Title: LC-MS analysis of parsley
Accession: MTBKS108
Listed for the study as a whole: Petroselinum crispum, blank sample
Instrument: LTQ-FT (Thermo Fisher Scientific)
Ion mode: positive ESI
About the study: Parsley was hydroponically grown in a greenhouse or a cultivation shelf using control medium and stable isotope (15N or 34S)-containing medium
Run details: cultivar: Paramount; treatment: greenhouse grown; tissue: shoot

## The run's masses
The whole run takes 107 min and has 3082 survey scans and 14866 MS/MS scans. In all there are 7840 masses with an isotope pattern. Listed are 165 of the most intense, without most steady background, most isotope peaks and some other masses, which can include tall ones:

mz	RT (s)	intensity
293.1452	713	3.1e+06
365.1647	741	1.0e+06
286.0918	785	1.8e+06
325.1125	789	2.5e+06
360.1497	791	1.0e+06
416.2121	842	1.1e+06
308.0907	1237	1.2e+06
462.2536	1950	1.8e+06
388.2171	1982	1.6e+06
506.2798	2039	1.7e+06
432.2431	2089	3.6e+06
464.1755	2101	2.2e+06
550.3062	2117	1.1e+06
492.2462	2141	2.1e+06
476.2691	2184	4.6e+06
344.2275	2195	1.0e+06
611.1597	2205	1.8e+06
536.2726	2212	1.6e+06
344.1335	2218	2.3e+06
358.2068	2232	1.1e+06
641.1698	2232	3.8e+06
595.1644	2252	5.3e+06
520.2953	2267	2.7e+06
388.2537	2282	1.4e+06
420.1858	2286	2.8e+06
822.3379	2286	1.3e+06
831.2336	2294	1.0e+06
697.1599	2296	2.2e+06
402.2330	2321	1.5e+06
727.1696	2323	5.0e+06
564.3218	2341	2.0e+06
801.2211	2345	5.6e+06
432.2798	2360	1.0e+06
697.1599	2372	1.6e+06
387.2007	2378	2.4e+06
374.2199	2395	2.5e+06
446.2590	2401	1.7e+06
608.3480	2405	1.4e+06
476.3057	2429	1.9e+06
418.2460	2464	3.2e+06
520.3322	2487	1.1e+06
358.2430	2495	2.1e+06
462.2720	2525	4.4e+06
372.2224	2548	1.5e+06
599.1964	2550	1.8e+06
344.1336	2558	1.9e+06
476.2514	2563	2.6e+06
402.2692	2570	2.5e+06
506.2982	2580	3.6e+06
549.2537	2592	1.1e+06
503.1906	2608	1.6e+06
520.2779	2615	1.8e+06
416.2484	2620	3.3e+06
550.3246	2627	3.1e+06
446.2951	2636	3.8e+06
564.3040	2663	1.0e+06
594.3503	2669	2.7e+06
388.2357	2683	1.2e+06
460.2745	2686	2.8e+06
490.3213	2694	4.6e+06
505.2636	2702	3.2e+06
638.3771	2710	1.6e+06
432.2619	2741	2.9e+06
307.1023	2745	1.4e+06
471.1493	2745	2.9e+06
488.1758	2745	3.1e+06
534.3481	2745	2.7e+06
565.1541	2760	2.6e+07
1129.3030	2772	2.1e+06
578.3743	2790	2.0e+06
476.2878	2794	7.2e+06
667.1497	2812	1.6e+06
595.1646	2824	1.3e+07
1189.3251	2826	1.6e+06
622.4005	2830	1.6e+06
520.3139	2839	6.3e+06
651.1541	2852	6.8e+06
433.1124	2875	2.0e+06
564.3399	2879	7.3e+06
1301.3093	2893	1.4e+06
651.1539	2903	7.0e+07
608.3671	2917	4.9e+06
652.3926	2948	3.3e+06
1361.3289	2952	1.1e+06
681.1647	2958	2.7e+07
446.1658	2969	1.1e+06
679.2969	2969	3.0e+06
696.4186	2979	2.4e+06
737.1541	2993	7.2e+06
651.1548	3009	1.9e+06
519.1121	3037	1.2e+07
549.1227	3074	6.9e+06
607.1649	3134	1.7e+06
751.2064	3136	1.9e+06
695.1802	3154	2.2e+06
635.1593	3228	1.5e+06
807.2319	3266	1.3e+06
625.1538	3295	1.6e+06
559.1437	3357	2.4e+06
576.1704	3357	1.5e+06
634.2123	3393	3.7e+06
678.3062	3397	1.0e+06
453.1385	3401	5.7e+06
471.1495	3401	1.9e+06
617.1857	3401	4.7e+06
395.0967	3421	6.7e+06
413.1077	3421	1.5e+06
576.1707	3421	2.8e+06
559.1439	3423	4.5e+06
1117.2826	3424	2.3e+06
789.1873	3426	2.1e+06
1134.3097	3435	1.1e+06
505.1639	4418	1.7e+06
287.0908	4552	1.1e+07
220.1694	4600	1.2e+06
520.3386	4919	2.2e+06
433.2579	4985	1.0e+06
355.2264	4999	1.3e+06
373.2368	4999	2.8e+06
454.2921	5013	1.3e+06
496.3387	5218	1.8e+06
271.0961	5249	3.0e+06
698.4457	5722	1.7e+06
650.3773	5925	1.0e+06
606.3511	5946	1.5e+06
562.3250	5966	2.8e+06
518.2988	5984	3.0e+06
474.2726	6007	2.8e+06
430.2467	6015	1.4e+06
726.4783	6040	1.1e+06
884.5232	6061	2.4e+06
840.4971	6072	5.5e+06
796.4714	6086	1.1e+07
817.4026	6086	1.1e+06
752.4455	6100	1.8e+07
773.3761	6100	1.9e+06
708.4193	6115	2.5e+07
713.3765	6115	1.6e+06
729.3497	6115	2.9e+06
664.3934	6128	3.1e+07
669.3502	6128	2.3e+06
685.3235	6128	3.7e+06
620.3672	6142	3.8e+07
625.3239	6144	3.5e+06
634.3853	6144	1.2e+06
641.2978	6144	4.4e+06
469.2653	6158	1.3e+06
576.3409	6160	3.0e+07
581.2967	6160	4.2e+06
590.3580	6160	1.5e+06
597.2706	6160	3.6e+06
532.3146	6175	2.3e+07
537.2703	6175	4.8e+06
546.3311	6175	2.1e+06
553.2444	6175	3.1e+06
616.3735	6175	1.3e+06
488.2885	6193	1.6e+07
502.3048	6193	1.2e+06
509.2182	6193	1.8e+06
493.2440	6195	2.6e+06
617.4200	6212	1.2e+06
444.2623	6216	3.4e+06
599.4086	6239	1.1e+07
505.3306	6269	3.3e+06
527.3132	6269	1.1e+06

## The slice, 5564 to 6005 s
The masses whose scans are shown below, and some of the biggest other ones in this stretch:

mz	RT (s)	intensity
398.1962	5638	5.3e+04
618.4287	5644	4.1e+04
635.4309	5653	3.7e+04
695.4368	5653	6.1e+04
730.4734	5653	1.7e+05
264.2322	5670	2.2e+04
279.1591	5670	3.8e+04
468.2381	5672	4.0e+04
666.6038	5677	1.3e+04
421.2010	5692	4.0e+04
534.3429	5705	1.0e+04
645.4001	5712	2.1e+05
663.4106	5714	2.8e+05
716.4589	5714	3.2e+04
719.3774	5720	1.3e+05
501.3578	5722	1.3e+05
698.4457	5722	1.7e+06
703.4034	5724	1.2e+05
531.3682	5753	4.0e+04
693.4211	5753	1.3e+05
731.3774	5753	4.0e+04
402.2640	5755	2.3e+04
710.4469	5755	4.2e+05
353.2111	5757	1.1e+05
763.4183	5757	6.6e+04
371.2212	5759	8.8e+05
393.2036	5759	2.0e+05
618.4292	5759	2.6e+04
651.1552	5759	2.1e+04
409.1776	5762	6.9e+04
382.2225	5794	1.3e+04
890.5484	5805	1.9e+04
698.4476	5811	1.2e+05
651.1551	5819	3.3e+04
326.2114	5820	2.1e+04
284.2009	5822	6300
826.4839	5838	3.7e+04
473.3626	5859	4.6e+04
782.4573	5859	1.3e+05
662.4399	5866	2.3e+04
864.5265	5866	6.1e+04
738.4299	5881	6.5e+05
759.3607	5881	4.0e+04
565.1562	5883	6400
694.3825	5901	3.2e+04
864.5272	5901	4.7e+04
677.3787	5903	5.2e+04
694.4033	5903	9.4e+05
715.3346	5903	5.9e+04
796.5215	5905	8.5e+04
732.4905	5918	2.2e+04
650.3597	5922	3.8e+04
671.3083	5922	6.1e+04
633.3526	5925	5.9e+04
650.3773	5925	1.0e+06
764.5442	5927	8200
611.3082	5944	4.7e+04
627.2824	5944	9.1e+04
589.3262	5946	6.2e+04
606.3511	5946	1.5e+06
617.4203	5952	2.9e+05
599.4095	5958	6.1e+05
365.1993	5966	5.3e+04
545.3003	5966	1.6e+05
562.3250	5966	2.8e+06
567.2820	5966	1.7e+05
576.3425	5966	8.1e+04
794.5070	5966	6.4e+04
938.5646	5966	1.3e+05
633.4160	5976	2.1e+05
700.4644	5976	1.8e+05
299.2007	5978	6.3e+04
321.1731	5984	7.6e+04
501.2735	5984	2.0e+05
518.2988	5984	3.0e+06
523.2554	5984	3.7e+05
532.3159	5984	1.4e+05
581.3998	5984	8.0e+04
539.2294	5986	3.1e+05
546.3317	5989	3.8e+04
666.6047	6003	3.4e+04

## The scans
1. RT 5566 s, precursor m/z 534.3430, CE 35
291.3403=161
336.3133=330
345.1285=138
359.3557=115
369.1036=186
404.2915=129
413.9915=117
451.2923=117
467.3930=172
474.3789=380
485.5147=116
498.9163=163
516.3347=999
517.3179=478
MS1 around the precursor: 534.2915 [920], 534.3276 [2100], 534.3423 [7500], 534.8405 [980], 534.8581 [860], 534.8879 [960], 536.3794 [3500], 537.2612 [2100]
Tentative composition C30H48NO7+.

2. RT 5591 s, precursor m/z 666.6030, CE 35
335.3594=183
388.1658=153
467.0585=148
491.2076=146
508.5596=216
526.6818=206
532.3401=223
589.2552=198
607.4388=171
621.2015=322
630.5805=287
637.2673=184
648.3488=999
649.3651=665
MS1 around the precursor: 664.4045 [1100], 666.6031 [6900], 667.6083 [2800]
Tentative composition C41H80NO5+. Much of the strong signal is not assigned to this ion.

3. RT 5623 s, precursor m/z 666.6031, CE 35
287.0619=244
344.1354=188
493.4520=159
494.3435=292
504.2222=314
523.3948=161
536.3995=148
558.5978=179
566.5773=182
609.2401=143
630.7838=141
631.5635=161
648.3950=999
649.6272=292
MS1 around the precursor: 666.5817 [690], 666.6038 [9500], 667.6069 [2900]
Tentative composition C41H80NO5+. Much of the strong signal is not assigned to this ion.

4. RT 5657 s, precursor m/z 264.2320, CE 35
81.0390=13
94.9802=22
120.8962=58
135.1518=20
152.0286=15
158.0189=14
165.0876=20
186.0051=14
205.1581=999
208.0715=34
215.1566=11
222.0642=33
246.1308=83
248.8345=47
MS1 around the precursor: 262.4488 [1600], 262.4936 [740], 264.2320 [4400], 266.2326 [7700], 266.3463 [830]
Tentative composition C17H30NO+. Estimated probability 0.68.
Peaks: 205.1581: C14H21O+

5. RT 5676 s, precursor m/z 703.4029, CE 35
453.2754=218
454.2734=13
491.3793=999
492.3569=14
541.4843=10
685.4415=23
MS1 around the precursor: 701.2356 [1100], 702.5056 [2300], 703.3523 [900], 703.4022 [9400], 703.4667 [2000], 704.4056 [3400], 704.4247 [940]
Ranked ion formulas (unconfirmed): C33H60N4O10P+ 0.16.

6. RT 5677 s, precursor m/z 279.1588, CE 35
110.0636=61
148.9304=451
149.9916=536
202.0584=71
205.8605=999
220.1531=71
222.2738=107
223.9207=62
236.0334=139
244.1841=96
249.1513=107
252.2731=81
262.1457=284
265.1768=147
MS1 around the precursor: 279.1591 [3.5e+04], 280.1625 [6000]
Tentative composition C16H23O4+. Much of the strong signal is not assigned to this ion.

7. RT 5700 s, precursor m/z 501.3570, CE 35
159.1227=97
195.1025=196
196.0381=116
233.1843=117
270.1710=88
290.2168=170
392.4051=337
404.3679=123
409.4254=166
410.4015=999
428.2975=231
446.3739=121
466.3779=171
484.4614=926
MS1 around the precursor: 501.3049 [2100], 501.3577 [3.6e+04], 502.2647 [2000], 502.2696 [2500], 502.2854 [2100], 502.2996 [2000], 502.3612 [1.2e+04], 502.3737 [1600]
Tentative composition C31H49O5+. Much of the strong signal is not assigned to this ion.

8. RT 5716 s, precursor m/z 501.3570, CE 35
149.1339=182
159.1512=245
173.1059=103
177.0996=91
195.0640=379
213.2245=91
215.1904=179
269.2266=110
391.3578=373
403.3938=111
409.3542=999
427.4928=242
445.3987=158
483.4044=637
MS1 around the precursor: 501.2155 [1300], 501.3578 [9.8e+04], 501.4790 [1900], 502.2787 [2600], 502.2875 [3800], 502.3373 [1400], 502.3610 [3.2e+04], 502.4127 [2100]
Tentative composition C31H49O5+. Much of the strong signal is not assigned to this ion.

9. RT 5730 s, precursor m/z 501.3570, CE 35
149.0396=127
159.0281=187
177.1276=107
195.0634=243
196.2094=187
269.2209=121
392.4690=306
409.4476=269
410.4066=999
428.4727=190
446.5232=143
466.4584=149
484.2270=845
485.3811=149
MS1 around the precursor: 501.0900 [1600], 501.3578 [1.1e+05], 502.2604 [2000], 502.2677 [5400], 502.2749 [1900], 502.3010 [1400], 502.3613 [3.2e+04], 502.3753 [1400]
Tentative composition C31H49O5+. Much of the strong signal is not assigned to this ion.

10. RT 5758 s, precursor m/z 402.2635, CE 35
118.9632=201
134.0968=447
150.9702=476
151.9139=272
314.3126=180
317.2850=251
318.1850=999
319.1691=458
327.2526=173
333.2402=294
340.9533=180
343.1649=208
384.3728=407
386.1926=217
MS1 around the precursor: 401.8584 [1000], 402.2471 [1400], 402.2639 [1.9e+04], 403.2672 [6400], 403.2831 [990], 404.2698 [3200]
Tentative composition C24H36NO4+. Much of the strong signal is not assigned to this ion.

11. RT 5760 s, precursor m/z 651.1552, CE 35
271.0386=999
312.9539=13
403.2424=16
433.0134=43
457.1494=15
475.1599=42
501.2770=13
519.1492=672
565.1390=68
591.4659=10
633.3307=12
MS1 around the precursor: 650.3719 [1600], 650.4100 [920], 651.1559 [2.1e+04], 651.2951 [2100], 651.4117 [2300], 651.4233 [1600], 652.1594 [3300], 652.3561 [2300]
Ranked ion formulas (unconfirmed): C21H37N2O17P2+ 0.31.

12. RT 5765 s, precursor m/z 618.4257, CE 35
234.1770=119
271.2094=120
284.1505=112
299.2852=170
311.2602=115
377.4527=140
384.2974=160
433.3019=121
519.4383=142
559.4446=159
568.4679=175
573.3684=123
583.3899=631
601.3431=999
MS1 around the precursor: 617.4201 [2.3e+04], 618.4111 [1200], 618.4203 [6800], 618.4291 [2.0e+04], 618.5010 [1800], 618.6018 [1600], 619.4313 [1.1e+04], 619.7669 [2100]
Neutral losses: H2O + NH3 to 583.3899, C2H7N to 573.3684.

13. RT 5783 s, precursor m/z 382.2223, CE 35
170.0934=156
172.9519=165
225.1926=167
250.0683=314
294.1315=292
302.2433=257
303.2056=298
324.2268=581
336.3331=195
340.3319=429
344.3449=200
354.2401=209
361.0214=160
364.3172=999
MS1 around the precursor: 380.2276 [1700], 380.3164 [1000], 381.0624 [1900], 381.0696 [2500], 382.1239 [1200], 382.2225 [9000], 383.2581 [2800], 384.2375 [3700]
Tentative composition C20H32NO6+. This scan alone may not settle the call. Much of the strong signal is not assigned to this ion.

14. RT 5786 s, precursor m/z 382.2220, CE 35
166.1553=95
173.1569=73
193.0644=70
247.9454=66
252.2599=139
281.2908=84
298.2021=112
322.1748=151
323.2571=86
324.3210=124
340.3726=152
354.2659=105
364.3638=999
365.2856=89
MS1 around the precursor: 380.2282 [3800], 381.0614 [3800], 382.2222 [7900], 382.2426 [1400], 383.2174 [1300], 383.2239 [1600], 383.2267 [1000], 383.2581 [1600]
Tentative composition C20H32NO6+. This scan alone may not settle the call. Much of the strong signal is not assigned to this ion.

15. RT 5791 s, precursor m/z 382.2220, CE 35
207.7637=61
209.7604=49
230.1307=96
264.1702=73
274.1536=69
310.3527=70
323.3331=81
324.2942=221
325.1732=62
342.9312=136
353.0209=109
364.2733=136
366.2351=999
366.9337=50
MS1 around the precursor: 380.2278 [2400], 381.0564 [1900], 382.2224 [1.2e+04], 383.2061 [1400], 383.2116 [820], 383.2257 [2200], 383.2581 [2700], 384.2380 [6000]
Tentative composition C20H32NO6+. This scan alone may not settle the call. Much of the strong signal is not assigned to this ion.

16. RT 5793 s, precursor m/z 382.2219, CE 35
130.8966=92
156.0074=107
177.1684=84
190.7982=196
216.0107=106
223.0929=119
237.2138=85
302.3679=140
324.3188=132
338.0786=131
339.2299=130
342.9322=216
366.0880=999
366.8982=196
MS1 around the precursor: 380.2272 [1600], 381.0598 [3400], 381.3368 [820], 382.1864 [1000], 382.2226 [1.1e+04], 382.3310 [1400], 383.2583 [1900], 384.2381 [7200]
Tentative composition C20H32NO6+. This scan alone may not settle the call. Much of the strong signal is not assigned to this ion.

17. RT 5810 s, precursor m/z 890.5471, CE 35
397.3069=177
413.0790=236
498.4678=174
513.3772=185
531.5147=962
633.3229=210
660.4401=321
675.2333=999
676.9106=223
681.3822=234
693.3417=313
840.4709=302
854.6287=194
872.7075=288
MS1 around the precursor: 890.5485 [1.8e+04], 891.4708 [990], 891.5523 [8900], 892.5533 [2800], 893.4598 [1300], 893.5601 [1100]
Tentative composition C45H80NO16+. Much of the strong signal is not assigned to this ion.

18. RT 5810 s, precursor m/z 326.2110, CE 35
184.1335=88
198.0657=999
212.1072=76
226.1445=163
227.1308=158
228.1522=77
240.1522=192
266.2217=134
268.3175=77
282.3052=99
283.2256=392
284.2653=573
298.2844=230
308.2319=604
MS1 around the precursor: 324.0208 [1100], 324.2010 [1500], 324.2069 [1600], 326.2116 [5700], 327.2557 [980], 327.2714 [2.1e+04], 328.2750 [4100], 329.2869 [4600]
Tentative composition C21H28NO2+. Much of the strong signal is not assigned to this ion.

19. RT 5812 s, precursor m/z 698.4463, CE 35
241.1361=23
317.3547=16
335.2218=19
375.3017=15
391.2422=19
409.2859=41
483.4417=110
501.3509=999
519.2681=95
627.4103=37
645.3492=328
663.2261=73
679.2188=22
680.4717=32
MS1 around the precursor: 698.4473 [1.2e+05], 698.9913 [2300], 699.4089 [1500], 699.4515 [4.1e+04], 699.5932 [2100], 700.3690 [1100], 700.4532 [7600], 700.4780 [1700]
Tentative composition C37H64NO11+.

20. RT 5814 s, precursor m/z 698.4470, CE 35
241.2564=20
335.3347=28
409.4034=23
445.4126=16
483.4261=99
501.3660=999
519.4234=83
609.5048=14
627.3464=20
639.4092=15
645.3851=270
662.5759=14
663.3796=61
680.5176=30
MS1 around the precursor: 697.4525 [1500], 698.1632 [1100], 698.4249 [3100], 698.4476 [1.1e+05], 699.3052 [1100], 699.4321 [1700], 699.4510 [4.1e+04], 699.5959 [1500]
Ranked ion formulas (unconfirmed): C37H64NO11+ 0.64. The first would be C37H60O11 as [M+NH4]+.

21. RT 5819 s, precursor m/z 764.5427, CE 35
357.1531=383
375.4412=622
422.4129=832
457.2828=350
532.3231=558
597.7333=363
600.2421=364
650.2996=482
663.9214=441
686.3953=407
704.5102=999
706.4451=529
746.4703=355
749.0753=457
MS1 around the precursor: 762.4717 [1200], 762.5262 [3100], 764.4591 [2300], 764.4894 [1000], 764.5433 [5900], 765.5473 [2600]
Tentative composition C40H79NO10P+. Much of the strong signal is not assigned to this ion.

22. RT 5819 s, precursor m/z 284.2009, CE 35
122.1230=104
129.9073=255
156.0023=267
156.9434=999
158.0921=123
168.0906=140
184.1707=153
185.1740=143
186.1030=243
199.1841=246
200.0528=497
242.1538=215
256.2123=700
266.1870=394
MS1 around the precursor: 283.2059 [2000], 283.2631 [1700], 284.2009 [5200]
Tentative composition C19H26NO+. Much of the strong signal is not assigned to this ion.

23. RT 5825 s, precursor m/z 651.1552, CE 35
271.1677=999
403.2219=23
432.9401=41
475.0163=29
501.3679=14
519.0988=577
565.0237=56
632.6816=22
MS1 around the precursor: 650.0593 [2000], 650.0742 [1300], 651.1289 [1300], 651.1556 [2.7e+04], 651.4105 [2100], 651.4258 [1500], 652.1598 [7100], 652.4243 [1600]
Ranked ion formulas (unconfirmed): C21H37N2O17P2+ 0.19.

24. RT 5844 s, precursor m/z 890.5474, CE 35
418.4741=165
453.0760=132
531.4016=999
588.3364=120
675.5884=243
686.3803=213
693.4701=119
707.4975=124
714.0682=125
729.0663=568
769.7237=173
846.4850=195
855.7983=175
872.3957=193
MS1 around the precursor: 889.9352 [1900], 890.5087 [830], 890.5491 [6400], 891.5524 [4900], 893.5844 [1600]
Tentative composition C45H80NO16+.

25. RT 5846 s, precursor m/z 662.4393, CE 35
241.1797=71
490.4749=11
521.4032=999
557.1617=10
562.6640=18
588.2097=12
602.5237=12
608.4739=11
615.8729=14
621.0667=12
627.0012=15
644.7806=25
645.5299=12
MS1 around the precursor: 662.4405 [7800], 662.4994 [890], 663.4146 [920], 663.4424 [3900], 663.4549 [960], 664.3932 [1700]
Ranked ion formulas (unconfirmed): C34H65NO9P+ 0.58.

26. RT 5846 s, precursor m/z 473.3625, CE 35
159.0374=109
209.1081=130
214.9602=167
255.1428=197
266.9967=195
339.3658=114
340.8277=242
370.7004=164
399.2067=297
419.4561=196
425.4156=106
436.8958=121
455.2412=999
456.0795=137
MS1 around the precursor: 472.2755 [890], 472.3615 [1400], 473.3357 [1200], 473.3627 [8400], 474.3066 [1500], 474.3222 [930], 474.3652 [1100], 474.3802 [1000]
Tentative composition C30H49O4+. This scan alone may not settle the call. Much of the strong signal is not assigned to this ion.

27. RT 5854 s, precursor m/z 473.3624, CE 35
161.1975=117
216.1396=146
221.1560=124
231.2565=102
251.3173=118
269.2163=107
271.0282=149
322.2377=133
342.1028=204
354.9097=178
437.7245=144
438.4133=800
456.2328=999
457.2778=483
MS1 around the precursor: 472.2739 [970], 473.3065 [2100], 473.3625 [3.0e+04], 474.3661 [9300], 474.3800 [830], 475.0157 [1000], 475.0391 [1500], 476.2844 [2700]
Tentative composition C30H49O4+. Much of the strong signal is not assigned to this ion.

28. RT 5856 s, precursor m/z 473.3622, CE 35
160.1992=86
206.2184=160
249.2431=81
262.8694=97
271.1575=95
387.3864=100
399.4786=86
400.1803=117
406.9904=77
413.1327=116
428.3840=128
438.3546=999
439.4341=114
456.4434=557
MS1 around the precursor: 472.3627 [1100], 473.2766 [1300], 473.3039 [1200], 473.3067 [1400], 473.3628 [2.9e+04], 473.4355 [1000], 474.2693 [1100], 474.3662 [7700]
Tentative composition C30H49O4+. Much of the strong signal is not assigned to this ion.

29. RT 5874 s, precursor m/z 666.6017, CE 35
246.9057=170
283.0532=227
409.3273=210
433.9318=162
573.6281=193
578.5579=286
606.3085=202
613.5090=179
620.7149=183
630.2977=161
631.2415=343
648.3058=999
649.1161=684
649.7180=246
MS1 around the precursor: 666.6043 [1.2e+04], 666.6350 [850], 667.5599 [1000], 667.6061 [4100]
Tentative composition C41H80NO5+. This scan alone may not settle the call. Much of the strong signal is not assigned to this ion.

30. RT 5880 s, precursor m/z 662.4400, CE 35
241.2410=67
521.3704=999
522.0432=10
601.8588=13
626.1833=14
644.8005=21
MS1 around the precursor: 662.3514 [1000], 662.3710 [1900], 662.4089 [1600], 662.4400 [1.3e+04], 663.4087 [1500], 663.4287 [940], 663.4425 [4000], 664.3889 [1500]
Ranked ion formulas (unconfirmed): C34H65NO9P+ 0.19.

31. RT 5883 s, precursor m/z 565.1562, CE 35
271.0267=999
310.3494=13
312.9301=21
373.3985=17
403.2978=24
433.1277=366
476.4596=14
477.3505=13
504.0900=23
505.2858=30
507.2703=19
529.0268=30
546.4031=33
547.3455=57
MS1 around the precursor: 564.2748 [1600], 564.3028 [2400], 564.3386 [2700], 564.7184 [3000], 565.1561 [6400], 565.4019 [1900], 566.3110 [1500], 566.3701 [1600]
Tentative composition C26H29O14+. This scan alone may not settle the call. Much of the strong signal is not assigned to this ion. The spectrum may be mixed.

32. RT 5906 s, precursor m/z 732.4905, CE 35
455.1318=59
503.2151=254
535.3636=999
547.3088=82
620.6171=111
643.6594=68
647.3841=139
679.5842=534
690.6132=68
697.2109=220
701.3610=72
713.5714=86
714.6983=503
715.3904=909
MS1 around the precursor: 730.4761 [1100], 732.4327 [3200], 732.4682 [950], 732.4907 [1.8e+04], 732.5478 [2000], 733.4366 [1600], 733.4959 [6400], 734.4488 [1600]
Tentative composition C39H66N5O8+. Much of the strong signal is not assigned to this ion.

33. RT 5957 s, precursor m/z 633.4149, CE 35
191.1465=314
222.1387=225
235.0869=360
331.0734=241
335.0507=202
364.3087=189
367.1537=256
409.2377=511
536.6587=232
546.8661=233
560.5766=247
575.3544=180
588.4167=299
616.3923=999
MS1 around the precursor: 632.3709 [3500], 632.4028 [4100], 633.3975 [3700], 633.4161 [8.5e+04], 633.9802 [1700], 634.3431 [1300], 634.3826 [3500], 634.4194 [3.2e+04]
Ranked ion formulas (unconfirmed): C41H53N4O2+ 0.47.

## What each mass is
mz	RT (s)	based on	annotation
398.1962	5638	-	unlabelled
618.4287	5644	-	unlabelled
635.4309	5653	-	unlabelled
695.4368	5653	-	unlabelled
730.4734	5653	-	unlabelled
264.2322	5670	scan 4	tentatively C17H30NO+
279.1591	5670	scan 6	tentatively C16H23O4+ (the spectrum may be mixed)
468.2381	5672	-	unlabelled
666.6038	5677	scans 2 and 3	tentatively C41H80NO5+ (the spectrum may be mixed)
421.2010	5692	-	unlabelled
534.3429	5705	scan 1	tentatively C30H48NO7+
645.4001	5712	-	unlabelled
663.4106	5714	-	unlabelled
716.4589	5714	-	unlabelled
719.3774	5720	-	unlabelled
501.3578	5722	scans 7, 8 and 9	tentatively C31H49O5+ (the spectrum may be mixed)
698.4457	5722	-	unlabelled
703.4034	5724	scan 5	unlabelled
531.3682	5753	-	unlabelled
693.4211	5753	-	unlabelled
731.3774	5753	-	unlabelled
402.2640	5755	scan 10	tentatively C24H36NO4+ (the spectrum may be mixed)
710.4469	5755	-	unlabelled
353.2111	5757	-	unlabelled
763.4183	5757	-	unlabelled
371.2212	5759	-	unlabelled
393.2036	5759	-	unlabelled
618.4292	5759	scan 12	unlabelled
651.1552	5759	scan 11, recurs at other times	unlabelled (perhaps background, or a peak's tail)
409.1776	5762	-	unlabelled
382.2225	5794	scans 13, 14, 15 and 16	tentatively C20H32NO6+ (the spectrum may be mixed)
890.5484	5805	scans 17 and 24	tentatively C45H80NO16+ (the spectrum may be mixed)
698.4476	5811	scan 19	tentatively C37H64NO11+
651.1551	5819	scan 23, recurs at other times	unlabelled (perhaps background, or a peak's tail)
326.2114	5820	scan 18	tentatively C21H28NO2+ (the spectrum may be mixed)
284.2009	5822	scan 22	tentatively C19H26NO+ (the spectrum may be mixed)
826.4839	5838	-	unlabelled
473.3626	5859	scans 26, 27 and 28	tentatively C30H49O4+ (the spectrum may be mixed)
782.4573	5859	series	probably a PEG-type polymer or detergent, one of a series 44.026 Da apart in neutral mass
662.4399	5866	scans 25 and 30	unlabelled
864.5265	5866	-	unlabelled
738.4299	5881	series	probably a PEG-type polymer or detergent, one of a series 44.026 Da apart in neutral mass
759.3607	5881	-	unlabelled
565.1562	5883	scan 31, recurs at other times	tentatively C26H29O14+ (the spectrum may be mixed) (perhaps background, or a peak's tail)
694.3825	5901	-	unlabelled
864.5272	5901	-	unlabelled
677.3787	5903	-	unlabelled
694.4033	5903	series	probably a PEG-type polymer or detergent, one of a series 44.026 Da apart in neutral mass
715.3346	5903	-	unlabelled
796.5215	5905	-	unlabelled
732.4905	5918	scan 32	tentatively C39H66N5O8+ (the spectrum may be mixed)
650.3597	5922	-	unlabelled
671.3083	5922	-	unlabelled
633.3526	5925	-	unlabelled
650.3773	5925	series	probably a PEG-type polymer or detergent, one of a series 44.026 Da apart in neutral mass
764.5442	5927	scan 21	tentatively C40H79NO10P+ (the spectrum may be mixed)
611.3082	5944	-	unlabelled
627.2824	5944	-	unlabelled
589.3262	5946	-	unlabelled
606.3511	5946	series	probably a PEG-type polymer or detergent, one of a series 44.026 Da apart in neutral mass
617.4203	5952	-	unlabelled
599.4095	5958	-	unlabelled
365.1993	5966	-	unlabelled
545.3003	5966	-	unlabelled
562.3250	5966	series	probably a PEG-type polymer or detergent, one of a series 44.026 Da apart in neutral mass
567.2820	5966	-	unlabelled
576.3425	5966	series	probably a PEG-type polymer or detergent, one of a series 44.026 Da apart in neutral mass
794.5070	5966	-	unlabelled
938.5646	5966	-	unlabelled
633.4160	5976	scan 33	unlabelled
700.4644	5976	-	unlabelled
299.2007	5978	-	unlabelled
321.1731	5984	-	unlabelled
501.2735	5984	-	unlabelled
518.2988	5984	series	probably a PEG-type polymer or detergent, one of a series 44.026 Da apart in neutral mass
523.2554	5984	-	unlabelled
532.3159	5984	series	probably a PEG-type polymer or detergent, one of a series 44.026 Da apart in neutral mass
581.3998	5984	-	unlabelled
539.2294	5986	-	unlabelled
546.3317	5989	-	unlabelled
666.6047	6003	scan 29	tentatively C41H80NO5+ (the spectrum may be mixed)